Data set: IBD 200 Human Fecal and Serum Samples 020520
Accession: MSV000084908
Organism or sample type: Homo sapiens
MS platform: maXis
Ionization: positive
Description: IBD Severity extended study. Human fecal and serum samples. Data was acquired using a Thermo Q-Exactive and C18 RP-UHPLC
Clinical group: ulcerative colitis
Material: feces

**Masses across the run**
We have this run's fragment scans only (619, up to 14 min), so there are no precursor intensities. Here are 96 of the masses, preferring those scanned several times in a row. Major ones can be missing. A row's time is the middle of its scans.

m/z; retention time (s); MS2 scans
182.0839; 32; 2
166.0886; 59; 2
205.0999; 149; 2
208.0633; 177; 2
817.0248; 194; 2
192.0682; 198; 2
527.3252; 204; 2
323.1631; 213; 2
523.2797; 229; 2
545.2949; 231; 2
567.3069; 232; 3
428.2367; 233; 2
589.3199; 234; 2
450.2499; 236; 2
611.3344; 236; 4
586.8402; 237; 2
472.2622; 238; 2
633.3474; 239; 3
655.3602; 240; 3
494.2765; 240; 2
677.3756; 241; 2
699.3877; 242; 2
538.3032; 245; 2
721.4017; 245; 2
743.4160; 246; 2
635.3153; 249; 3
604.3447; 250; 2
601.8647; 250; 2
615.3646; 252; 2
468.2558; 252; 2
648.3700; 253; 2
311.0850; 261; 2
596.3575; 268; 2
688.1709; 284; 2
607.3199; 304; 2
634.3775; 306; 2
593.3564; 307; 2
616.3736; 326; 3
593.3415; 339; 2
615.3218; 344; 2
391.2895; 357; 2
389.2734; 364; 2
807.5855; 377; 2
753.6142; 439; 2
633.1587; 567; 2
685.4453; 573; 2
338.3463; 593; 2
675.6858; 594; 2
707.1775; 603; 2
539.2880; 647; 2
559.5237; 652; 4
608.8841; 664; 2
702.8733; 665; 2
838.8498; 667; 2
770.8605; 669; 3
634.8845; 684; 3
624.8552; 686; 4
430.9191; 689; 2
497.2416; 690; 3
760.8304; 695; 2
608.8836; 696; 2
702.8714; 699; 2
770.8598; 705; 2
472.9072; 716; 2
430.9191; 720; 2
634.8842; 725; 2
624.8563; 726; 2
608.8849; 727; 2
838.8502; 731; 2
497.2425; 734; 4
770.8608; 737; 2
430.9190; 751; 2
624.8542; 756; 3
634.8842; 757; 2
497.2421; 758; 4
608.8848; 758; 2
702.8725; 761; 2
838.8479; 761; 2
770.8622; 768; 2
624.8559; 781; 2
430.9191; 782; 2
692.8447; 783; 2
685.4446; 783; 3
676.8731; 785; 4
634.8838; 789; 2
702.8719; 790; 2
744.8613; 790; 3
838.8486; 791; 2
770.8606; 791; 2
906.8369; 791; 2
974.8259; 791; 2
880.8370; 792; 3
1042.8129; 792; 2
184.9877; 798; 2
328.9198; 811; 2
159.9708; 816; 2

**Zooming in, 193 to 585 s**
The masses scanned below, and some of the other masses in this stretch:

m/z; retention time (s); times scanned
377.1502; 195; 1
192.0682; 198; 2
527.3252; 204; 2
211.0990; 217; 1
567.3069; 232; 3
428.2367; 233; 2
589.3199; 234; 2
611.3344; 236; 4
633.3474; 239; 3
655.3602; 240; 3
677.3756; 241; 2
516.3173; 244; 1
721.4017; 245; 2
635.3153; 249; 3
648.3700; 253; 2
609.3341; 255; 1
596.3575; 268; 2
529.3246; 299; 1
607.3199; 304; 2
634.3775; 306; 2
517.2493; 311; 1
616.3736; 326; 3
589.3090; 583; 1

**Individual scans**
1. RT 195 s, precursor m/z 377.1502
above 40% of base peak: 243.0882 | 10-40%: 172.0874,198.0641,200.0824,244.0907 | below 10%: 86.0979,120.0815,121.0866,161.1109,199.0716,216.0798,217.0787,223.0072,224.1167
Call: [M+H]+ of C17H20N4O6; best candidate, uncertain: Riboflavin, Cc1cc2nc3c(=O)[nH]c(=O)nc-3n(CC(O)C(O)C(O)CO)c2cc1C. Estimated probability 0.64.
Candidates for C17H20N4O6 [M+H]+, with the chance of each:
Riboflavin, Cc1cc2nc3c(=O)[nH]c(=O)nc-3n(CC(O)C(O)C(O)CO)c2cc1C 64%
not listed 36%
Annotated peaks:
m/z 86.0979 C5H12N+
m/z 120.0815 C8H10N+
m/z 121.0866 C5H13O3+
m/z 172.0874 C10H10N3+
m/z 199.0716 C8H11N2O4+
m/z 200.0824 C11H10N3O+
m/z 216.0798 C16H10N+
m/z 224.1167 C14H14N3+

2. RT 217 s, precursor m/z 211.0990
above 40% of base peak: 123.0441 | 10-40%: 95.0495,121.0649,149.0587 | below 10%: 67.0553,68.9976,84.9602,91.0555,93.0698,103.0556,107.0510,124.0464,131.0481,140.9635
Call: [M+H]+ of C11H14O4; best candidate, uncertain: O=C(O)CCCCc1cc(O)cc(O)c1. Estimated probability 0.55.
Candidates for C11H14O4 [M+H]+, with the chance of each:
O=C(O)CCCCc1cc(O)cc(O)c1 55%
5-34DiHydroxyPhenylValeric acid, O=C(O)CCCCc1ccc(O)c(O)c1 6%
not listed 39%
Annotated peaks:
m/z 68.9976 C3HO2+
m/z 91.0555 C7H7+
m/z 93.0698 C7H9+
m/z 95.0495 C6H7O+
m/z 103.0556 C8H7+
m/z 121.0649 C8H9O+ (loss of C3H6O3)
m/z 123.0441 C7H7O2+ (loss of C4H8O2)
m/z 131.0481 C9H7O+
m/z 149.0587 C9H9O2+ (loss of C2H6O2)

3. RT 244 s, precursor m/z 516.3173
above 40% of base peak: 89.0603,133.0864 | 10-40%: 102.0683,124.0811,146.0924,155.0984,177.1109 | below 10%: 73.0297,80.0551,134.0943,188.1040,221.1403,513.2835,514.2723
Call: Tentative composition C27H42N5O5+. This ion alone may not settle the call. Estimated probability 0.51.
Annotated peaks:
m/z 73.0297 C3H5O2+
m/z 146.0924 C5H12N3O2+
m/z 188.1040 C7H14N3O3+

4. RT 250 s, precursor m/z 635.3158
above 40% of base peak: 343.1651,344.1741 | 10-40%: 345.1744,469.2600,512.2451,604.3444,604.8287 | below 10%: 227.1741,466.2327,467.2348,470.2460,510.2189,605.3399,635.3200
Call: Tentative composition C34H43N4O8+. Estimated probability 0.53.
Annotated peaks:
m/z 227.1741 C12H23N2O2+
m/z 510.2189 C27H32N3O7+
m/z 512.2451 C32H34NO5+

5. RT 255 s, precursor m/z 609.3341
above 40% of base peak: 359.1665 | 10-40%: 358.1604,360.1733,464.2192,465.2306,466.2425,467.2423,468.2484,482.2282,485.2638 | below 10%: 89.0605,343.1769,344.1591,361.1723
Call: Likely formula C33H44N4O7 ([M+H]+, ion C33H45N4O7+). Estimated probability 0.82. Class: Tetrapyrroles and derivatives. A better scan would help confirm this.
Candidates for C33H44N4O7 [M+H]+, with the chance of each:
C=CC1=C(C)C(Cc2[nH]c(Cc3[nH]c(CC4NC(=O)C(C)C4CCO)c(C)c3CCC(=O)O)c(CCC(=O)O)c2C)NC1=O 13%
C=CC1=C(C)C(C(O)C2NC(=Cc3[nH]c(CC4NC(=O)C(C)C4CC)c(C)c3CCC(=O)O)C(CCC(=O)O)=C2C)NC1=O (in silico) 3%
not listed 84%
Annotated peaks:
m/z 344.1591 C18H22N3O4+
m/z 359.1665 C24H23O3+
m/z 467.2423 C28H35O6+

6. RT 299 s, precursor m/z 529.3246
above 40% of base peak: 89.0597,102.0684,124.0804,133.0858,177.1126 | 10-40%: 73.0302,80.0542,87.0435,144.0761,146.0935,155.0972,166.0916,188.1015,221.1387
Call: Tentative composition C28H46N2NaO6+. This ion alone may not settle the call. Estimated probability 0.71.
Annotated peaks:
m/z 73.0302 C3H5O2+
m/z 87.0435 C4H7O2+
m/z 146.0935 C8H13NNa+

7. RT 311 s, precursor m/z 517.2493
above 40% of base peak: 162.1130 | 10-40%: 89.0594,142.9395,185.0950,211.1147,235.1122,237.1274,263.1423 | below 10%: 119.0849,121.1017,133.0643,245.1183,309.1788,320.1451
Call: Tentative composition C28H37O9+. A better scan would help confirm this. Much of the strong signal is not assigned to this ion.

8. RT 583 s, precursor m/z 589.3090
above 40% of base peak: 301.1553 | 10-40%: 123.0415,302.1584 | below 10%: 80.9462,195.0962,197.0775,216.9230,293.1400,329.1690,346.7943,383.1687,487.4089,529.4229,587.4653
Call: Tentative composition C33H41N4O6+. A better scan would help confirm this. Estimated probability 0.71.
Candidates for C33H40N4O6 [M+H]+, with the chance of each:
CCC1=C(C)C(=Cc2[nH]c(Cc3[nH]c(C=C4NC(=O)C(CC)=C4C)c(C)c3CCC(=O)O)c(CCC(=O)O)c2C)NC1=O 16%
CCC1=C(C)C(=Cc2[nH]c(Cc3[nH]c(C=C4NC(=O)C(C)=C4CC)c(C)c3CCC(=O)O)c(CCC(=O)O)c2C)NC1=O 12%
CCC1=C(C)C(=O)N=C1Cc1[nH]c(Cc2[nH]c(CC3=NC(=O)C(C)=C3CC)c(C)c2CCC(=O)O)c(CCC(=O)O)c1C 4%
not listed 68%
Annotated peaks:
m/z 123.0415 C2H7N2O4+
m/z 197.0775 C5H13N2O6+

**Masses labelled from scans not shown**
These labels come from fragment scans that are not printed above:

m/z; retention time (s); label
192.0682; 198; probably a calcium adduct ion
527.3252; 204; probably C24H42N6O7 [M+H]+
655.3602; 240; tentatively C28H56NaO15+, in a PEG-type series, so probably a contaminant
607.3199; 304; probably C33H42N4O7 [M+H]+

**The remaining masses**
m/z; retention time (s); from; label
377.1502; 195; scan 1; tentatively Riboflavin, C17H20N4O6 [M+H]+
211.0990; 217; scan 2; tentatively O=C(O)CCCCc1cc(O)cc(O)c1, C11H14O4 [M+H]+
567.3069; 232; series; likely a PEG-type polymer or detergent, one of a series 44.026 Da apart in neutral mass
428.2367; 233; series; likely a PEG-type polymer or detergent, one of a series 44.026 Da apart in neutral mass
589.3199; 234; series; likely a PEG-type polymer or detergent, one of a series 44.026 Da apart in neutral mass
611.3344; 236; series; likely a PEG-type polymer or detergent, one of a series 44.026 Da apart in neutral mass
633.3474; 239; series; likely a PEG-type polymer or detergent, one of a series 44.026 Da apart in neutral mass
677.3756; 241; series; likely a PEG-type polymer or detergent, one of a series 44.026 Da apart in neutral mass
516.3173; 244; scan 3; tentatively C27H42N5O5+
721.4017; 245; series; likely a PEG-type polymer or detergent, one of a series 44.026 Da apart in neutral mass
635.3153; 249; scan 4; tentatively C34H43N4O8+
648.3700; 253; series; likely a PEG-type polymer or detergent, one of a series 44.026 Da apart in neutral mass
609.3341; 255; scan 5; probably C33H44N4O7 [M+H]+
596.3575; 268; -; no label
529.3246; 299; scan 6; tentatively C28H46N2NaO6+
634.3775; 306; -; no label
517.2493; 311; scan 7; tentatively C28H37O9+ (the spectrum may be mixed)
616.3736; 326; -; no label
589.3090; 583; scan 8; tentatively C33H41N4O6+